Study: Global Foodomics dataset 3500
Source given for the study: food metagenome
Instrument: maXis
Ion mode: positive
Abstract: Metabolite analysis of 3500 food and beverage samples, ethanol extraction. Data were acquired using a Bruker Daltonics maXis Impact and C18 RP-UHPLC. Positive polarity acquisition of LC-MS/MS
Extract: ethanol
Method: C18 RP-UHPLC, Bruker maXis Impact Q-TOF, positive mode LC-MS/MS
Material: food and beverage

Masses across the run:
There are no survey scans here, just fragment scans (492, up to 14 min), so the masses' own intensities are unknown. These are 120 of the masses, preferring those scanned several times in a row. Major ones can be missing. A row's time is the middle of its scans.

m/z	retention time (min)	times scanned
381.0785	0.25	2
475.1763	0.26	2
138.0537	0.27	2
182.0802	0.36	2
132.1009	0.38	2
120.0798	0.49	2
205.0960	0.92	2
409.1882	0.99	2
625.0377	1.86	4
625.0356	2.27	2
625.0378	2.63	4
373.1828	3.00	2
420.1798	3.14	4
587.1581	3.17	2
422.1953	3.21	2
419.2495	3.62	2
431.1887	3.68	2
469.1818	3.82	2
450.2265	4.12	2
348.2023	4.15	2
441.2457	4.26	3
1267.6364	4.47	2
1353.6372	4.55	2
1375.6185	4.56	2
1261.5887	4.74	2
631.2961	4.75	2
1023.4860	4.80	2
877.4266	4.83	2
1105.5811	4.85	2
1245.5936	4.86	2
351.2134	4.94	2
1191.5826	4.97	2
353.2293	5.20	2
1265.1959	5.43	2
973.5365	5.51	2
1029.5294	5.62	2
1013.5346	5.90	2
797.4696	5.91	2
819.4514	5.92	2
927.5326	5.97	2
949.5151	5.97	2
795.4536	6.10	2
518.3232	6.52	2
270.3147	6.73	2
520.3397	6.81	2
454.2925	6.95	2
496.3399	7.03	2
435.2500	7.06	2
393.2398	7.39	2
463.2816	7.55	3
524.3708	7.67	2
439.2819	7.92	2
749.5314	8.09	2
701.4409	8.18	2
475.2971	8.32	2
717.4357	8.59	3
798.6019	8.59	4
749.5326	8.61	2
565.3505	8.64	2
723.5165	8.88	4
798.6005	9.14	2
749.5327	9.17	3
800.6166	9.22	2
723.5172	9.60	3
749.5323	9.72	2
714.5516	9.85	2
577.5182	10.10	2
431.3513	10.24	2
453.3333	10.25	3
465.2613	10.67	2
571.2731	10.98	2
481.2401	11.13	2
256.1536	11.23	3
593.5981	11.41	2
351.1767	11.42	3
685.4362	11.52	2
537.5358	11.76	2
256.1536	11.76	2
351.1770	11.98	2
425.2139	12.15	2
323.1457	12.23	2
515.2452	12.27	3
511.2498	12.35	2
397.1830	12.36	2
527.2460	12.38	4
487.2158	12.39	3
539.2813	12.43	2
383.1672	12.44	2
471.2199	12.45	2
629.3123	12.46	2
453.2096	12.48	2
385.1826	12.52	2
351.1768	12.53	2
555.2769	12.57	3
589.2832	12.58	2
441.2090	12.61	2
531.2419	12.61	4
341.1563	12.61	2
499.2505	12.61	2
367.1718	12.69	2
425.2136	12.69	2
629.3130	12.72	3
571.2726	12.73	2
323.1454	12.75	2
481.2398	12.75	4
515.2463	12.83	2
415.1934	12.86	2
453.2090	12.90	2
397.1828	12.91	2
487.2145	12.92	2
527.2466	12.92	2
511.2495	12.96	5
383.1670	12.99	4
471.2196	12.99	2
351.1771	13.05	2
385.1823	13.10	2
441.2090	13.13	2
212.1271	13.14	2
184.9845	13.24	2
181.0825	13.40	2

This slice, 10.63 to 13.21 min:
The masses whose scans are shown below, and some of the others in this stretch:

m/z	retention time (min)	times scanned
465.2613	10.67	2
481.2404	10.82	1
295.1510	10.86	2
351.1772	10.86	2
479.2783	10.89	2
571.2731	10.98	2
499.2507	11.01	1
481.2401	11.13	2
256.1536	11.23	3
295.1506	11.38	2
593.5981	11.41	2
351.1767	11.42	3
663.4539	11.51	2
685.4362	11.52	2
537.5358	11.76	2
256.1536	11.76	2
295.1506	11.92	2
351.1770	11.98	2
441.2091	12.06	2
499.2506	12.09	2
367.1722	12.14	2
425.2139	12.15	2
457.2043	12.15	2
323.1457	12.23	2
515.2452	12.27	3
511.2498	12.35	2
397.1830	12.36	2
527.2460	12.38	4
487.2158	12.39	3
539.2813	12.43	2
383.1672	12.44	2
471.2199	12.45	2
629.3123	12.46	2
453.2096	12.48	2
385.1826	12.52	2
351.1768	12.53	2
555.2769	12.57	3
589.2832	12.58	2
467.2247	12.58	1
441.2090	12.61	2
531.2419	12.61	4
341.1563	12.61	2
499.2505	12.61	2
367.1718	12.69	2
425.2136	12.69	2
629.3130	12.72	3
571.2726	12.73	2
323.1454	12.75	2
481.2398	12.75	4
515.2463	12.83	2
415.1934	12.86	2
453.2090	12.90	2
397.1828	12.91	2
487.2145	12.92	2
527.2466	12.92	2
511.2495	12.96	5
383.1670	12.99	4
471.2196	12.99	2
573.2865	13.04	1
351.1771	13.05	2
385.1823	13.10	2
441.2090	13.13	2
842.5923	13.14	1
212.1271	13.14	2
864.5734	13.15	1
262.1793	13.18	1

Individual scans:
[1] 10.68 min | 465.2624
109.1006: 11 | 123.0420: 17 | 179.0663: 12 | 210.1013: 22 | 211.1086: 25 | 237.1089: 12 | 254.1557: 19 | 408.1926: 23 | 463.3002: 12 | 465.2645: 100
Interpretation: Unassigned.

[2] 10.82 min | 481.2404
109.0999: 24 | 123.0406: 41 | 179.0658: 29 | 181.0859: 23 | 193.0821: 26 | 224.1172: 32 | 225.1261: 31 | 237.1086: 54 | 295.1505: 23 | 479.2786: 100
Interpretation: Not annotated.

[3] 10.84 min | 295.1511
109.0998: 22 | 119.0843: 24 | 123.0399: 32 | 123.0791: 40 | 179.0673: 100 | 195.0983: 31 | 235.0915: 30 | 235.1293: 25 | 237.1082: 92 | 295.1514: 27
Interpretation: Candidate ion formulas, none certain: C14H24NaO5+, score 0.10. Mass differences fit C2H4O2 to 235.1293.

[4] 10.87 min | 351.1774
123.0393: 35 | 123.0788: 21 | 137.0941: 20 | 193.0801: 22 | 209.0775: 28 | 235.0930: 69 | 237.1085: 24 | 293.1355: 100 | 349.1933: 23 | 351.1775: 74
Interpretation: Ion C17H28NaO6+, likely [M+Na]+ of C17H28O6; structure open. Estimated probability 0.81.
Fragment ions: 351.1775: C17H28NaO6+ precursor | 235.0930: C11H16NaO4+ | 193.0801: C9H14NaO3+

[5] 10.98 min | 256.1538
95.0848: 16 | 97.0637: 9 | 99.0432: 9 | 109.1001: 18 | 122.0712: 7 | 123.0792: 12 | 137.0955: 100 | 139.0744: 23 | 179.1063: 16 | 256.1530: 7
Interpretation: The ion is C13H22NO4+. Estimated probability 0.97.
Fragment ions: 256.1530: C13H22NO4+ precursor | 179.1063: C11H15O2+ (C2H7NO2 lost) | 139.0744: C8H11O2+ | 137.0955: C9H13O+ | 123.0792: C8H11O+ | 109.1001: C8H13+ | 99.0432: C5H7O2+ | 97.0637: C6H9O+ | 95.0848: C7H11+

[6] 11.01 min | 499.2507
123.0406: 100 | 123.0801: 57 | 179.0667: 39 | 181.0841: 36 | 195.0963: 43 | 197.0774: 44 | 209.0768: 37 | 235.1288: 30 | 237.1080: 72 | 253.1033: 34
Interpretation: Candidate ion formulas, none certain: C23H40NaO10+, score 0.11.

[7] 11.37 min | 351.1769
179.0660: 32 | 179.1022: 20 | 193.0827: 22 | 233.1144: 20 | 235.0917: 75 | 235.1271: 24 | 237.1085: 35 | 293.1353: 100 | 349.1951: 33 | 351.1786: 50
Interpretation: Ion C17H28NaO6+, likely [M+Na]+ of C17H28O6; structure open. Estimated probability 0.81.
Fragment ions: 351.1786: C17H28NaO6+ precursor | 235.1271: C12H20NaO3+ | 235.0917: C11H16NaO4+ | 179.1022: C9H16NaO2+ | 179.0660: C8H12NaO3+

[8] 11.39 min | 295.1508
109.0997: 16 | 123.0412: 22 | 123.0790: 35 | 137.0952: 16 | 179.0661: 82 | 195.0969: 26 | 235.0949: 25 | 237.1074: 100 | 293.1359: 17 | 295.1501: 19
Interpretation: Best ion formula, uncertain: C14H24NaO5+. This scan alone may not settle the call. Estimated probability 0.70.
Chance of each structure for C14H24O5 [M+Na]+: 1,2-bis[(4S)-2,2-dimethyl-1,3-dioxolan-4-yl]but-3-en-2-ol, C=CC(O)(CC1COC(C)(C)O1)C1COC(C)(C)O1 (0.10) | other (0.90)
Fragment ions: 295.1501: C14H24NaO5+ precursor | 237.1074: C11H18NaO4+ (C3H6O lost) | 235.0949: C11H16NaO4+ (C3H8O lost) | 195.0969: C9H16NaO3+ | 179.0661: C8H12NaO3+ | 137.0952: C9H13O+ | 123.0790: C8H11O+

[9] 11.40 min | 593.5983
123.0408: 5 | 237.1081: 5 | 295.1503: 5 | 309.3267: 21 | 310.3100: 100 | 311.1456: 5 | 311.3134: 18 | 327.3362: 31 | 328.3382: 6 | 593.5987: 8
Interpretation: Likely CCCCCCCCCCCCCCCCCC(=O)NCCNC(=O)CCCCCCCCCCCCCCCCC or a close isomer (C38H76N2O2, [M+H]+). Estimated probability 0.72. Class: Fatty Acyls.
Fragment ions: 593.5987: C38H77N2O2+ precursor | 327.3362: C20H43N2O+ | 310.3100: C20H40NO+ | 309.3267: C20H41N2+

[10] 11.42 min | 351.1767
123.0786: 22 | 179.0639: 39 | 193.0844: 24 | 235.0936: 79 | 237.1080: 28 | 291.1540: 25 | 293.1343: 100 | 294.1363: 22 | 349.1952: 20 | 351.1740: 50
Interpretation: Ion C17H28NaO6+, likely [M+Na]+ of C17H28O6; structure open. Estimated probability 0.72.
Fragment ions: 351.1740: C17H28NaO6+ precursor | 291.1540: C15H24NaO4+ (C2H4O2 lost) | 235.0936: C11H16NaO4+ | 193.0844: C11H13O3+

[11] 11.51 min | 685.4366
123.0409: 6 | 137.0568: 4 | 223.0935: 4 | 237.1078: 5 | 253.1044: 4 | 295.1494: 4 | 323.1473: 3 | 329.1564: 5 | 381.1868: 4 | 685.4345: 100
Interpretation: Best ion formula, uncertain: C42H63NaO4P+. Another ion of the same compound would help confirm this.

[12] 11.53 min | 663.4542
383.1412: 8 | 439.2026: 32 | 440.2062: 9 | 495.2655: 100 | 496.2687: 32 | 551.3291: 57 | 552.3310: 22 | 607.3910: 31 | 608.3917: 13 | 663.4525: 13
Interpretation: [M+H]+ of Tris(2,4-di-tert-butylphenyl)phosphate (C42H63O4P); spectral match. CC(C)(C)c1ccc(OP(=O)(Oc2ccc(C(C)(C)C)cc2C(C)(C)C)Oc2ccc(C(C)(C)C)cc2C(C)(C)C)c(C(C)(C)C)c1 A positional isomer or stereoisomer could give the same spectrum.
Fragment ions: 663.4525: C42H64O4P+ precursor | 607.3910: C38H56O4P+ (C4H8 lost) | 551.3291: C34H48O4P+ | 495.2655: C30H40O4P+ | 439.2026: C26H32O4P+ | 383.1412: C22H24O4P+

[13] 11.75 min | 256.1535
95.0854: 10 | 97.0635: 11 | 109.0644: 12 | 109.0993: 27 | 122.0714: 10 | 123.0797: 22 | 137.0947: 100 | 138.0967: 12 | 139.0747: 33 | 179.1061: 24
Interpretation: The ion is C13H22NO4+. Estimated probability 0.97.
Fragment ions: 179.1061: C11H15O2+ (C2H7NO2 lost) | 139.0747: C8H11O2+ | 137.0947: C9H13O+ | 123.0797: C8H11O+ | 109.0993: C8H13+ | 109.0644: C7H9O+ | 97.0635: C6H9O+ | 95.0854: C7H11+

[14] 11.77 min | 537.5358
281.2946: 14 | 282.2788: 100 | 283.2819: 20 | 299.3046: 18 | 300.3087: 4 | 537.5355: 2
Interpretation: [M+H]+ of C34H68N2O2; a weak lead is N-[2-(hexadecanoylamino)ethyl]hexadecanamide, CCCCCCCCCCCCCCCC(=O)NCCNC(=O)CCCCCCCCCCCCCCC or something close to it. Estimated probability 0.68. Class: Fatty Acyls.
Fragment ions: 537.5355: C34H69N2O2+ precursor | 299.3046: C18H39N2O+ | 282.2788: C18H36NO+ | 281.2946: C18H37N2+

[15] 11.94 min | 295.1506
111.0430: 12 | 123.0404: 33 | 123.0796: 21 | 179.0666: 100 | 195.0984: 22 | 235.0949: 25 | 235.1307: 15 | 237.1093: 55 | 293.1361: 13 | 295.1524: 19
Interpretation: Best ion formula, uncertain: C14H24NaO5+. This scan alone may not settle the call. Estimated probability 0.78.
Chance of each structure for C14H24O5 [M+Na]+: 1,2-bis[(4S)-2,2-dimethyl-1,3-dioxolan-4-yl]but-3-en-2-ol, C=CC(O)(CC1COC(C)(C)O1)C1COC(C)(C)O1 (0.12) | other (0.88)
Fragment ions: 295.1524: C14H24NaO5+ precursor | 235.0949: C11H16NaO4+ (C3H8O lost) | 179.0666: C8H12NaO3+ | 123.0796: C8H11O+ | 111.0430: C6H7O2+

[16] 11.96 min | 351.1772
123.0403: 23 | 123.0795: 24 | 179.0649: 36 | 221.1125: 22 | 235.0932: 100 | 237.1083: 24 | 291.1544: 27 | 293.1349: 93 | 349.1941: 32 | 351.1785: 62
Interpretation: Ion C17H28NaO6+, likely [M+Na]+ of C17H28O6; structure open. Estimated probability 0.80.
Fragment ions: 351.1785: C17H28NaO6+ precursor | 291.1544: C15H24NaO4+ (C2H4O2 lost) | 235.0932: C11H16NaO4+ | 221.1125: C11H18NaO3+ | 179.0649: C8H12NaO3+ | 123.0795: C8H11O+

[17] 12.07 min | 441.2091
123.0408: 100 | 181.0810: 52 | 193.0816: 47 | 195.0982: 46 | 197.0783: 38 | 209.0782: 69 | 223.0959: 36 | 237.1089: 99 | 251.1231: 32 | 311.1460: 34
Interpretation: Candidate ion formulas, none certain: C20H34NaO9+, score 0.11.

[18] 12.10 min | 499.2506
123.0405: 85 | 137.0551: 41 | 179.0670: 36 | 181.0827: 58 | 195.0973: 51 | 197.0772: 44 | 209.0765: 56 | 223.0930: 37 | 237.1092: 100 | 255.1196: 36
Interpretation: Best ion formula, uncertain: C23H40NaO10+. Another ion of the same compound would help confirm this. Estimated probability 0.55.
Fragment ions: 209.0765: C9H14NaO4+ | 195.0973: C9H16NaO3+ | 137.0551: C6H10NaO2+

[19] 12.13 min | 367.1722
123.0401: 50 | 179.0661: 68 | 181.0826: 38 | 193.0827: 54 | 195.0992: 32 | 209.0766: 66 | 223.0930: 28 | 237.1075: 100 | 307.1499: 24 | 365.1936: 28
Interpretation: Best ion formula, uncertain: C17H28NaO7+. The call may need more than this one scan. Estimated probability 0.69.
Fragment ions: 307.1499: C15H24NaO5+ (C2H4O2 lost) | 209.0766: C9H14NaO4+ | 179.0661: C8H12NaO3+

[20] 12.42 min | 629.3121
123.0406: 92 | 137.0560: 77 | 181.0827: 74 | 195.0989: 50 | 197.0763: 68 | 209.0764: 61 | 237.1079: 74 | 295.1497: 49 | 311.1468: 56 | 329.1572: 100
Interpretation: Candidate ion formulas, none certain: C29H50NaO13+, score 0.10.

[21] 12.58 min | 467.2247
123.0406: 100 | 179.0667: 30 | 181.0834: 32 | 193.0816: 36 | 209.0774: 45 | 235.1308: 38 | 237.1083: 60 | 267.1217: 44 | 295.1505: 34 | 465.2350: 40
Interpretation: Candidate ion formulas, none certain: C22H36NaO9+, score 0.11.

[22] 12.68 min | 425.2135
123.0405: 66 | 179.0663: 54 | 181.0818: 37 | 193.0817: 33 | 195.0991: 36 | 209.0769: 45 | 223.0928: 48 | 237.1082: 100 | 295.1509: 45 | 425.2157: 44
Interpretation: Ion C20H34NaO8+, likely [M+Na]+ of C20H34O8; structure open. Estimated probability 0.90.
Fragment ions: 425.2157: C20H34NaO8+ precursor | 193.0817: C9H14NaO3+ | 181.0818: C8H14NaO3+ | 179.0663: C8H12NaO3+

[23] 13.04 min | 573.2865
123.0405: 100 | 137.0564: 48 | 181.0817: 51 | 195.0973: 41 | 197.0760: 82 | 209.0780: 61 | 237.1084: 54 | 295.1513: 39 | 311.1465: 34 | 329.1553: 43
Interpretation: Candidate ion formulas, none certain: C26H46NaO12+, score 0.10.

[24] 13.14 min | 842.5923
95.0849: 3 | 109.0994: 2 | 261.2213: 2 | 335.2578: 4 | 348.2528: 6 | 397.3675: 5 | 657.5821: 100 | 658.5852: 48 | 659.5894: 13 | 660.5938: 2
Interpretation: PS 40:3, C46H84NO10P, [M+H]+; phosphatidylserine by its class-specific fragments. Only the total of carbons and double bonds is known.
Fragment ions: 348.2528: C21H34NO3+

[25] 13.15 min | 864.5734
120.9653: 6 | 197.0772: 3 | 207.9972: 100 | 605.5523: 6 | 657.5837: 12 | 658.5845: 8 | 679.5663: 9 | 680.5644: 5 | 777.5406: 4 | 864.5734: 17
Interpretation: Appears at about the same time as scan 24, and the two masses fit one molecule, C46H84NO10P, as [M+H]+ there and [M+Na]+ here. A weak lead: PS 40:3, C46H84NO10P, [M+Na]+. Estimated probability 0.61.

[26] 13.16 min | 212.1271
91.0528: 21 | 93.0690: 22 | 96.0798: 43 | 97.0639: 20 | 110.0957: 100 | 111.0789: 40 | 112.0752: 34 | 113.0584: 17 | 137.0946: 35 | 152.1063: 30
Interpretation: The ion is C11H18NO3+. Estimated probability 0.99.
Fragment ions: 152.1063: C9H14NO+ (C2H4O2 lost) | 137.0946: C9H13O+ (C2H5NO2 lost) | 113.0584: C6H9O2+ (C5H9NO lost) | 112.0752: C6H10NO+ | 111.0789: C7H11O+ | 110.0957: C7H12N+ | 97.0639: C6H9O+ | 96.0798: C6H10N+ | 93.0690: C7H9+ | 91.0528: C7H7+

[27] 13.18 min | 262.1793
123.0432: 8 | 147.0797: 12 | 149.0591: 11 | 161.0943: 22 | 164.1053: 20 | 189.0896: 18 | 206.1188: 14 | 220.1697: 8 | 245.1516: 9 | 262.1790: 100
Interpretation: The ion is C16H24NO2+. Estimated probability 0.98.
Fragment ions: 262.1790: C16H24NO2+ precursor | 245.1516: C16H21O2+ (NH3 lost) | 220.1697: C14H22NO+ (C2H2O lost) | 189.0896: C12H13O2+ (C4H11N lost) | 164.1053: C10H14NO+ (C6H10O lost) | 161.0943: C11H13O+ | 149.0591: C9H9O2+ | 147.0797: C10H11O+

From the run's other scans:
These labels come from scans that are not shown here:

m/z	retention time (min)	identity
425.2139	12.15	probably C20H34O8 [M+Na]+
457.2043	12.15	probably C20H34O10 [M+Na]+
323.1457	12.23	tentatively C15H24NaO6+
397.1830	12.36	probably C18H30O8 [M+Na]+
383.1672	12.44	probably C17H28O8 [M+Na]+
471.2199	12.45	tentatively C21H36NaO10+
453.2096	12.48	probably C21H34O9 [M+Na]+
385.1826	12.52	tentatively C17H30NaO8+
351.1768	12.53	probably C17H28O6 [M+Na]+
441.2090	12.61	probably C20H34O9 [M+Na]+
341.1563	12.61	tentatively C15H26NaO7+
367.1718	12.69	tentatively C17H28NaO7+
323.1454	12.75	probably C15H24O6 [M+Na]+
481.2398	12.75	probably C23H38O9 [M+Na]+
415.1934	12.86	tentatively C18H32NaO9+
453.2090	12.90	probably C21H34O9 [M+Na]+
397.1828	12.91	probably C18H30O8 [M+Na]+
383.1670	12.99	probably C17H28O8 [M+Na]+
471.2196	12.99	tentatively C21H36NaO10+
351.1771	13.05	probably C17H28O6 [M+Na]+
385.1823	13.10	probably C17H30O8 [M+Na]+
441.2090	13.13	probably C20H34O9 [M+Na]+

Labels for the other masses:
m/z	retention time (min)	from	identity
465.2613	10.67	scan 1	unassigned
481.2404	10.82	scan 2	unassigned
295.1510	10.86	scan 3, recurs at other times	unassigned (perhaps background, or a peak's tail)
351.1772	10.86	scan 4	probably C17H28O6 [M+Na]+
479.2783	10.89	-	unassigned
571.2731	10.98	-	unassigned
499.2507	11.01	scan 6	unassigned
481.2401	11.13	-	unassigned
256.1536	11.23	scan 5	C13H22NO4+
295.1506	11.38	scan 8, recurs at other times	tentatively C14H24NaO5+ (perhaps background, or a peak's tail)
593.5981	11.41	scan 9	likely CCCCCCCCCCCCCCCCCC(=O)NCCNC(=O)CCCCCCCCCCCCCCCCC or an isomer, C38H76N2O2 [M+H]+, usually a lab contaminant
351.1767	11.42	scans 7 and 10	probably C17H28O6 [M+Na]+
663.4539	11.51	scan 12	putatively Tris(2,4-di-tert-butylphenyl)phosphate, C42H63O4P [M+H]+, usually a lab contaminant
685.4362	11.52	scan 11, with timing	probably [M+Na]+ of the molecule that gives 663.4539 (putatively Tris(2,4-di-tert-butylphenyl)phosphate), usually a lab contaminant
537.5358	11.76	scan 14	tentatively N-[2-(hexadecanoylamino)ethyl]hexadecanamide or an isomer, C34H68N2O2 [M+H]+, usually a lab contaminant
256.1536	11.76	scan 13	C13H22NO4+
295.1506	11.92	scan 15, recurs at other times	tentatively C14H24NaO5+ (perhaps background, or a peak's tail)
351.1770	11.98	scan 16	probably C17H28O6 [M+Na]+
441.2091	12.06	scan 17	unassigned
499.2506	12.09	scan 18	tentatively C23H40NaO10+
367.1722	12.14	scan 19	tentatively C17H28NaO7+
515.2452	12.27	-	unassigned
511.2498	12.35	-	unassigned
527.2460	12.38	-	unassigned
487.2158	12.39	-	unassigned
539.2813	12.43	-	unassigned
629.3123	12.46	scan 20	unassigned
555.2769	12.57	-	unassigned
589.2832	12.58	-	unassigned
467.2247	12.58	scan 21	unassigned
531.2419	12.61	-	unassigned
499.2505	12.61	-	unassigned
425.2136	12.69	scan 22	probably C20H34O8 [M+Na]+
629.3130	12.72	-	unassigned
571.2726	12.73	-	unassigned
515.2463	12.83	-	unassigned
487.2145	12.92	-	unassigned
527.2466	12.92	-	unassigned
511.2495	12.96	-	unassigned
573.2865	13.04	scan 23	unassigned
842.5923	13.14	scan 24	PS 40:3, C46H84NO10P [M+H]+
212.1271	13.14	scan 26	C11H18NO3+
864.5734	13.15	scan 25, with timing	probably [M+Na]+ of the molecule that gives 842.5923 (PS 40:3)
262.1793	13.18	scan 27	C16H24NO2+

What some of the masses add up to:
- At 11.51 min, 2 masses probably come from one molecule, putatively Tris(2,4-di-tert-butylphenyl)phosphate (C42H63O4P), usually a lab contaminant: 663.4539 [M+H]+ and 685.4362 [M+Na]+.
- At 13.14 min, 2 masses probably come from one molecule, PS 40:3 (C46H84NO10P): 842.5923 [M+H]+ and 864.5734 [M+Na]+.